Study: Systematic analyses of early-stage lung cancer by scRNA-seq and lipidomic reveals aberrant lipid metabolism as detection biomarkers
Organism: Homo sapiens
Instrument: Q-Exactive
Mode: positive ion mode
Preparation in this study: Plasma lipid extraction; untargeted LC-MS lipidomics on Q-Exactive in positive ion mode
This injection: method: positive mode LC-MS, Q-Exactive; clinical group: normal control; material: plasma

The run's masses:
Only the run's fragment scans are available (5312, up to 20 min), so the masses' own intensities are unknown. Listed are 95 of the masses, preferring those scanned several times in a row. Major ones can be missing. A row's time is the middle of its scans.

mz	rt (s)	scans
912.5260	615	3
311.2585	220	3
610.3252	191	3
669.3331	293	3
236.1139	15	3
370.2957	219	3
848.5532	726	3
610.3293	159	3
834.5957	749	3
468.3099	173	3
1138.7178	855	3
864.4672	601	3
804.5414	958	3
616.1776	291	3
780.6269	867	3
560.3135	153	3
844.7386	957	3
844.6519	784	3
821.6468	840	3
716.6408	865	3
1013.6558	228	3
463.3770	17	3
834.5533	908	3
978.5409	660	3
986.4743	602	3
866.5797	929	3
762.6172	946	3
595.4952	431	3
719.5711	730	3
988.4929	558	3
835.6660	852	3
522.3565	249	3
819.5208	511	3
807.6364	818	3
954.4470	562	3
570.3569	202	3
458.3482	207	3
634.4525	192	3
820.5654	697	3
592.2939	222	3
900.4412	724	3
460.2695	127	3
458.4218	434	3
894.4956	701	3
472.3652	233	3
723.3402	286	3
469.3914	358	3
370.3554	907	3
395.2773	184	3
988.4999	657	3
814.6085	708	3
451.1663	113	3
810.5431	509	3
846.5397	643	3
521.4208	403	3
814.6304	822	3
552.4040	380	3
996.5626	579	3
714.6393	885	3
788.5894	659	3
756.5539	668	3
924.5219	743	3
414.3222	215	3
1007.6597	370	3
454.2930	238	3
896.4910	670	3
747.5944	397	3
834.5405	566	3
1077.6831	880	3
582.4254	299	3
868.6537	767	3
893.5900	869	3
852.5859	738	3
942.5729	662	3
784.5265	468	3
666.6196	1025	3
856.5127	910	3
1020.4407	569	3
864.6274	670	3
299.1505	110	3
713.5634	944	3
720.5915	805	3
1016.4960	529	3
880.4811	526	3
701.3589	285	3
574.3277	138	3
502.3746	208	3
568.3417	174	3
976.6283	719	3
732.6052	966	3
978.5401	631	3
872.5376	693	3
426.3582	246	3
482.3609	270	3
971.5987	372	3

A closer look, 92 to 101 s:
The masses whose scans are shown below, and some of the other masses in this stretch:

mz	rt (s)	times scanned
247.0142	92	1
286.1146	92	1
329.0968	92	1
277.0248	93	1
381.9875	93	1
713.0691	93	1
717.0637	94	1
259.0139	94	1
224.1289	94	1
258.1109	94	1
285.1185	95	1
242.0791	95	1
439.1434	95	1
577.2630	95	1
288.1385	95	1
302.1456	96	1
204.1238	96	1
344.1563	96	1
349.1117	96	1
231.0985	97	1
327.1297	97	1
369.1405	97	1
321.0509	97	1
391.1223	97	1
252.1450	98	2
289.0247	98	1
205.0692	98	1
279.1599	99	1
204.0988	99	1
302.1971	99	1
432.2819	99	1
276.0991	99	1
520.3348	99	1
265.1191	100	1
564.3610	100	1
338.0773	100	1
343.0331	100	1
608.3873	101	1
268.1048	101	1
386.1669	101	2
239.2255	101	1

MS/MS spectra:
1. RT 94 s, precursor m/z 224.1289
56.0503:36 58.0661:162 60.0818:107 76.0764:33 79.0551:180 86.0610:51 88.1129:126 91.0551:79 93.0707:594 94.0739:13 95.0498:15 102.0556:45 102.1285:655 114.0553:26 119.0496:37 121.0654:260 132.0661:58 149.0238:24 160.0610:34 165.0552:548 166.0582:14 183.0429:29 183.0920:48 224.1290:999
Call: Composition C12H18NO3+; not identified further.
Peak assignments: 224.1290 C12H18NO3+ (precursor); 165.0552 C9H9O3+ loss of C3H9N; 132.0661 C5H10NO3+ loss of C7H8; 121.0654 C8H9O+; 119.0496 C8H7O+; 102.0556 C4H8NO2+; 93.0707 C7H9+; 91.0551 C7H7+; 88.1129 C5H14N+; 86.0610 C4H8NO+; 79.0551 C6H7+; 76.0764 C3H10NO+; 60.0818 C3H10N+; 58.0661 C3H8N+; 56.0503 C3H6N+

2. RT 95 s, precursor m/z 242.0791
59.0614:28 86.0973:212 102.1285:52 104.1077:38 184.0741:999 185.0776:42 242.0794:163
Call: Formula candidates: C7H17NO6P+ 0.64. Under C7H17NO6P+: assigned ions: 102.1285 C6H16N+, 86.0973 C5H12N+.

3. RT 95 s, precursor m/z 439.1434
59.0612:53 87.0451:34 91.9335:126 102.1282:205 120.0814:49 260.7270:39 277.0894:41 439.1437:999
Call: Low-mass fragments fit 120.0814 C8H10N+, 102.1282 C6H16N+, 87.0451 C4H7O2+, 59.0612 C2H7N2+. Often a marker: 120.0814 (phenylalanine immonium); isomers are possible.

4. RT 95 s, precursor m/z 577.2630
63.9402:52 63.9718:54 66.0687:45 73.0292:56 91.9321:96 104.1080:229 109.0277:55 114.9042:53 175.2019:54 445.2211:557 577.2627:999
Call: Neutral losses: C5H8O4 to 445.2211. Low-mass fragments fit 104.1080 C5H14NO+, 73.0292 C3H5O2+. Often a marker: 104.1080 (choline); isomers are possible.

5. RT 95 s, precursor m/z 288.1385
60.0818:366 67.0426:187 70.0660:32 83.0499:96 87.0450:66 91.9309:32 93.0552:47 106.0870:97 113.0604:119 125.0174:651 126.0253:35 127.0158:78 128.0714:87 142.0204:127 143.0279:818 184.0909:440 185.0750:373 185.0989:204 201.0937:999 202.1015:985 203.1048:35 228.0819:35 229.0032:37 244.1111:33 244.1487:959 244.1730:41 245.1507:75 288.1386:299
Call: Neutral losses: CO2 to 244.1487. Low-mass fragments fit 106.0870 C4H12NO2+, 87.0450 C4H7O2+, 60.0818 C3H10N+. Formula candidates: C12H22N3O3S+ 0.32.

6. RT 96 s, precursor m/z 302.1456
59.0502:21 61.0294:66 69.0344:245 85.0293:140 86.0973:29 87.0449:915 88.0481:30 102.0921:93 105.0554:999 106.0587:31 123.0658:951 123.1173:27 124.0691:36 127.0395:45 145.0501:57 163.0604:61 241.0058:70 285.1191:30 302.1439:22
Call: Likely formula C10H20O9 ([M+NH4]+, ion C10H24NO9+).
Structure candidates for C10H20O9 [M+NH4]+, most likely first: OCC(O)C(CO)OC1OC(CO)C(O)C(O)C1O 0.10; 1-o-beta-d-mannopyranosyl-d-erythritol, OCC(O)C(O)COC1OC(CO)C(O)C(O)C1O 0.09; OCC(O)C(O)COC1(CO)OC(CO)C(O)C1O 0.06; not listed 0.75
Peak assignments: 302.1439 C10H24NO9+ (precursor); 163.0604 C6H11O5+; 145.0501 C6H9O4+; 127.0395 C6H7O3+; 123.0658 C4H11O4+; 105.0554 C4H9O3+; 87.0449 C4H7O2+; 85.0293 C4H5O2+; 69.0344 C4H5O+; 61.0294 C2H5O2+

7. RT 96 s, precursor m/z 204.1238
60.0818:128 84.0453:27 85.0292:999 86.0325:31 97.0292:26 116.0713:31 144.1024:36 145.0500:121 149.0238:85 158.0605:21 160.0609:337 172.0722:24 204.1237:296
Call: [M]+ of C9H18NO4; a weak lead is Acetylcarnitine, CC(=O)OC(CC(=O)O)C[N+](C)(C)C or something close to it.
Peak assignments: 204.1237 C9H18NO4+ (precursor); 160.0609 C6H10NO4+ loss of C3H8; 145.0500 C6H9O4+ loss of C3H9N; 85.0292 C4H5O2+; 60.0818 C3H10N+

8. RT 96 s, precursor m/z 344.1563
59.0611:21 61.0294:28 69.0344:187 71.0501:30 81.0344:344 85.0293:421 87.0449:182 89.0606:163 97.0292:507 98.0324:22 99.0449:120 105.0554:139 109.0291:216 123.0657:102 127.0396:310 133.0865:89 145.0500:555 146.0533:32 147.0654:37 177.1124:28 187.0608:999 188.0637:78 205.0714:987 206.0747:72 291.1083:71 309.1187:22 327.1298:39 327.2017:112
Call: Likely formula C12H22O10 ([M+NH4]+, ion C12H26NO10+).
Peak assignments: 291.1083 C12H19O8+ loss of 2 H2O + NH3; 187.0608 C8H11O5+; 145.0500 C6H9O4+; 133.0865 C6H13O3+; 127.0396 C6H7O3+; 123.0657 C4H11O4+; 109.0291 C6H5O2+; 105.0554 C4H9O3+; 99.0449 C5H7O2+; 97.0292 C5H5O2+; 89.0606 C4H9O2+; 87.0449 C4H7O2+; 85.0293 C4H5O2+; 81.0344 C5H5O+; 69.0344 C4H5O+

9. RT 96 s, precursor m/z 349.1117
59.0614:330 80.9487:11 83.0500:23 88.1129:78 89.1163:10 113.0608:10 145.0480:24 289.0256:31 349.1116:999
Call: Elutes with scan 8, and the two masses fit one molecule, C12H22O10, as [M+NH4]+ there and [M+Na]+ here. The ion is then C12H22NaO10+.

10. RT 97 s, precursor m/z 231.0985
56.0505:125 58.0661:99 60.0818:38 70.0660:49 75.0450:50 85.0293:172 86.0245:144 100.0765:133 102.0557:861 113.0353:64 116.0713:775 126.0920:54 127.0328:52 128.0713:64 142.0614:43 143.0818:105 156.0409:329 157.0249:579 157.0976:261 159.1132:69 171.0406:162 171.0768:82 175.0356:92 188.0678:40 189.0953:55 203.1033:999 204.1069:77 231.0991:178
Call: Likely formula C9H14N2O5 ([M+H]+, ion C9H15N2O5+).
Peak assignments: 231.0991 C9H15N2O5+ (precursor); 203.1033 C8H15N2O4+ loss of CO; 175.0356 C5H7N2O5+ loss of C4H8; 171.0768 C7H11N2O3+ loss of C2H4O2; 171.0406 C6H7N2O4+ loss of C3H8O; 159.1132 C7H15N2O2+ loss of C2O3; 157.0976 C7H13N2O2+ loss of C2H2O3; 157.0249 C5H5N2O4+ loss of C4H10O; 143.0818 C6H11N2O2+ loss of C3H4O3; 128.0713 C6H10NO2+; 126.0920 C7H12NO+; 116.0713 C5H10NO2+; 113.0353 C4H5N2O2+; 102.0557 C4H8NO2+; 100.0765 C5H10NO+; 86.0245 C3H4NO2+; 85.0293 C4H5O2+; 75.0450 C3H7O2+; 70.0660 C4H8N+; 58.0661 C3H8N+; 56.0505 C3H6N+

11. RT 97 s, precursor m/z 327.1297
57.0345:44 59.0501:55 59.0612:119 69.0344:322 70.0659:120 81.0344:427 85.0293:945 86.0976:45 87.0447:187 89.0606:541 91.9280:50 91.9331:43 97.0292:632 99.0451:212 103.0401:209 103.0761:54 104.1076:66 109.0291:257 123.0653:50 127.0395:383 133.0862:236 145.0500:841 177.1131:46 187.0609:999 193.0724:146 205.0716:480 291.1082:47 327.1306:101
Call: Comes out with scan 8, and together they fit one molecule, C12H22O10, as [M+NH4]+ there and [M+H]+ here. From this scan alone: Low-mass fragments fit 104.1076 C5H14NO+, 103.0401 C4H7O3+, 89.0606 C4H9O2+, 87.0447 C4H7O2+, 85.0293 C4H5O2+, 70.0659 C4H8N+, 69.0344 C4H5O+, 59.0612 C2H7N2+, 59.0501 C3H7O+. Often a marker: 89.0606 (polyethylene glycol unit); isomers are possible.

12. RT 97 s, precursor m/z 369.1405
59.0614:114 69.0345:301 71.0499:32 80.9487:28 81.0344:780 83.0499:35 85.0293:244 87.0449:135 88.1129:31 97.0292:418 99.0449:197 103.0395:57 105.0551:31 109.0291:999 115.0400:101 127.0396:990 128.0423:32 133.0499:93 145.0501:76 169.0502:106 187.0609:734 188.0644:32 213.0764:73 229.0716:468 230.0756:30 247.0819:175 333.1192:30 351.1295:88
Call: Likely formula C14H24O11 ([M+H]+, ion C14H25O11+).
Peak assignments: 351.1295 C14H23O10+ loss of H2O; 247.0819 C10H15O7+; 187.0609 C8H11O5+; 169.0502 C8H9O4+; 145.0501 C6H9O4+; 133.0499 C5H9O4+; 127.0396 C6H7O3+; 115.0400 C5H7O3+; 109.0291 C6H5O2+; 103.0395 C4H7O3+; 99.0449 C5H7O2+; 97.0292 C5H5O2+; 87.0449 C4H7O2+; 85.0293 C4H5O2+; 81.0344 C5H5O+; 69.0345 C4H5O+

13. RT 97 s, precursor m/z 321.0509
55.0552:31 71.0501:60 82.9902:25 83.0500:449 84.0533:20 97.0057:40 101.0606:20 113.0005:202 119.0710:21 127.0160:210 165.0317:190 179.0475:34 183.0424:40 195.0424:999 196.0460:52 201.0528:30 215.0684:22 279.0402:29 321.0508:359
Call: Formula candidates: C8H19O9P2+ 0.34.

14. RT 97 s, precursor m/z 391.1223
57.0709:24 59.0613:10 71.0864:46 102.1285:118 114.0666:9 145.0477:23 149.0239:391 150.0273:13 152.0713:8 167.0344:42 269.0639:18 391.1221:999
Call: Comes out with scan 12, and the two masses fit one molecule, C14H24O11, as [M+H]+ there and [M+Na]+ here. The ion is then C14H24NaO11+.
Peak assignments: 391.1221 C14H24NaO11+ (precursor); 269.0639 C10H14NaO7+; 167.0344 C8H7O4+; 149.0239 C8H5O3+; 145.0477 C4H10NaO4+; 71.0864 C5H11+; 57.0709 C4H9+

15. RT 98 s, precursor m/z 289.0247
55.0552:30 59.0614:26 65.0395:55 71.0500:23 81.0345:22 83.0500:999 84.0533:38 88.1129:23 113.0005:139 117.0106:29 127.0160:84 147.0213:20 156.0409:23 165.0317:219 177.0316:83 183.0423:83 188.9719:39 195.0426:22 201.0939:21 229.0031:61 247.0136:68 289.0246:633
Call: [M+H]+ of C7H14O8P2; a weak lead is COP1(=O)OCC2(CO1)COP(=O)(OC)OC2 or something close to it.
Structure candidates for C7H14O8P2 [M+H]+, most likely first: COP1(=O)OCC2(CO1)COP(=O)(OC)OC2 0.40; not listed 0.60
Peak assignments: 289.0246 C7H15O8P2+ (precursor); 247.0136 C5H13O7P2+ loss of C2H2O; 229.0031 C5H11O6P2+ loss of C2H4O2; 183.0423 C5H12O5P+; 177.0316 C6H10O4P+; 165.0317 C5H10O4P+; 127.0160 C2H8O4P+; 113.0005 CH6O4P+; 83.0500 C5H7O+; 65.0395 C5H5+

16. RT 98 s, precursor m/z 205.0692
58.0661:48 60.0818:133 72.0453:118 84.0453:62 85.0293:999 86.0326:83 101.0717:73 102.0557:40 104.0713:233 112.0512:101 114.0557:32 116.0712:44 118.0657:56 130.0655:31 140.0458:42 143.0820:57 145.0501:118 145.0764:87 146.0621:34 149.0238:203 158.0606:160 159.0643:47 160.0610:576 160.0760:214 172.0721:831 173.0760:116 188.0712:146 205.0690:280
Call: Composition C6H14NaO6+; not identified further. A better scan would help confirm this.

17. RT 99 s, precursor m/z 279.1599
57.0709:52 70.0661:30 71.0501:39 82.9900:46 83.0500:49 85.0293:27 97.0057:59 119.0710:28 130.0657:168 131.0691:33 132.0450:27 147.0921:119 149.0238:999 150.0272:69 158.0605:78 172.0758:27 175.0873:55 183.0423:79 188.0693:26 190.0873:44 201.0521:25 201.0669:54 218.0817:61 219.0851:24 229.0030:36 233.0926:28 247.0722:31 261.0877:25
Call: Likely formula C16H22O4 ([M+H]+, ion C16H23O4+). Likely class: Benzene and substituted derivatives.
Peak assignments: 149.0238 C8H5O3+; 83.0500 C5H7O+; 57.0709 C4H9+

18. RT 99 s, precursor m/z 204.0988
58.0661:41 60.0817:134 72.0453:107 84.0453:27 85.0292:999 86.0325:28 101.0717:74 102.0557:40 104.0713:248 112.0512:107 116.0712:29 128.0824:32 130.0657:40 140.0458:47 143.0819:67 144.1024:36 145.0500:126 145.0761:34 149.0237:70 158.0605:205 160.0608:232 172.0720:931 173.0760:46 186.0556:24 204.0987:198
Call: Composition C7H14N3O4+; not identified further.
Peak assignments: 204.0987 C7H14N3O4+ (precursor); 172.0720 C6H10N3O3+ loss of CH4O; 160.0608 C6H10NO4+ loss of CH4N2; 145.0500 C6H9O4+ loss of CH5N3; 143.0819 C6H11N2O2+ loss of CH3NO2; 140.0458 C5H6N3O2+; 112.0512 C4H6N3O+ loss of C3H8O3; 104.0713 C4H10NO2+; 102.0557 C4H8NO2+; 101.0717 C4H9N2O+; 85.0292 C4H5O2+; 72.0453 C3H6NO+; 60.0817 C3H10N+; 58.0661 C3H8N+

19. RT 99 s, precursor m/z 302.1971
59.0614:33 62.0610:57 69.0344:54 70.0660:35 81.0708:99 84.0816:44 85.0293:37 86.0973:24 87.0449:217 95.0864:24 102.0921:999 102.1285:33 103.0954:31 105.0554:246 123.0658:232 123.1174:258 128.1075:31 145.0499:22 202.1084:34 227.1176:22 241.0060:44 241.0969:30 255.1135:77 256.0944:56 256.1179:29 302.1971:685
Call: [M+H]+ of C15H27NO5; best candidate, uncertain: CC1(C)CC(OC(=O)CCC(=O)O)CC(C)(C)N1CCO.
Structure candidates for C15H27NO5 [M+H]+, most likely first: CC1(C)CC(OC(=O)CCC(=O)O)CC(C)(C)N1CCO 0.67; not listed 0.33
Peak assignments: 302.1971 C15H28NO5+ (precursor); 123.1174 C9H15+; 123.0658 C4H11O4+; 105.0554 C4H9O3+; 102.0921 C5H12NO+; 87.0449 C4H7O2+; 84.0816 C5H10N+; 81.0708 C6H9+; 69.0344 C4H5O+; 62.0610 C2H8NO+

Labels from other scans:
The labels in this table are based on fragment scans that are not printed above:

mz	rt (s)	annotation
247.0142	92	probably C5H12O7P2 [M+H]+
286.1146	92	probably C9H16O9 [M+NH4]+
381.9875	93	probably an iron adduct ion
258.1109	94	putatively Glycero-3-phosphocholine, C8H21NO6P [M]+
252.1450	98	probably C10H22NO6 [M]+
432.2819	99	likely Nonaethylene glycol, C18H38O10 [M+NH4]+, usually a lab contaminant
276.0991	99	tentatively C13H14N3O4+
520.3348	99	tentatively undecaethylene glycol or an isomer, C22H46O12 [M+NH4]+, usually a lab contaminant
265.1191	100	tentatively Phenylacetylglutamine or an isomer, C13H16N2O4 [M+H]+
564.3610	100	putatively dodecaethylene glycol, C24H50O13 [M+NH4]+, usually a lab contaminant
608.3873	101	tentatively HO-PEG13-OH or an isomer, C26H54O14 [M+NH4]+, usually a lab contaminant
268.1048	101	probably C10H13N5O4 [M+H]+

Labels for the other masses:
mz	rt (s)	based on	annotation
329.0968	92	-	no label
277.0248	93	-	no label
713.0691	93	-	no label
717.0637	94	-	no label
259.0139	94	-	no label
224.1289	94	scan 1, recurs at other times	C12H18NO3+ (perhaps background, or a peak's tail)
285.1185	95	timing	probably [M+H]+ of the molecule that gives 302.1456 (C10H20O9)
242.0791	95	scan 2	no label
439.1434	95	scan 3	no label
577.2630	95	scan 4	no label
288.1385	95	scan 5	no label
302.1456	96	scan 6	probably C10H20O9 [M+NH4]+
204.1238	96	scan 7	tentatively Acetylcarnitine or an isomer, C9H18NO4 [M]+
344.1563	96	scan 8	probably C12H22O10 [M+NH4]+
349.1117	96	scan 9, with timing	probably [M+Na]+ of the molecule that gives 344.1563 (C12H22O10)
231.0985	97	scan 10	probably C9H14N2O5 [M+H]+
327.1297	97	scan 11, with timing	probably [M+H]+ of the molecule that gives 344.1563 (C12H22O10)
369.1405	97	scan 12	probably C14H24O11 [M+H]+
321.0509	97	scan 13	no label
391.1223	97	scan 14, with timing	probably [M+Na]+ of the molecule that gives 369.1405 (C14H24O11)
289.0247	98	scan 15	tentatively COP1(=O)OCC2(CO1)COP(=O)(OC)OC2 or an isomer, C7H14O8P2 [M+H]+, usually a lab contaminant
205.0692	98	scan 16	probably C6H14NaO6+
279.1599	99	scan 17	probably C16H22O4 [M+H]+
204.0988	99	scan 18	C7H14N3O4+
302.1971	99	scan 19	tentatively CC1(C)CC(OC(=O)CCC(=O)O)CC(C)(C)N1CCO, C15H27NO5 [M+H]+, usually a lab contaminant
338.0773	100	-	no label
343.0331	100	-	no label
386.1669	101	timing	probably [M+NH4]+ of the molecule that gives 369.1405 (C14H24O11)
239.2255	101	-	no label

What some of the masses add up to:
- At 96 s, 2 masses probably come from one molecule, C10H20O9: 302.1456 [M+NH4]+ and 285.1185 [M+H]+.
- At 96 s, 3 masses probably come from one molecule, C12H22O10: 344.1563 [M+NH4]+, 327.1297 [M+H]+ and 349.1117 [M+Na]+.
- At 97 s, 3 masses probably come from one molecule, C14H24O11: 369.1405 [M+H]+, 391.1223 [M+Na]+ and 386.1669 [M+NH4]+.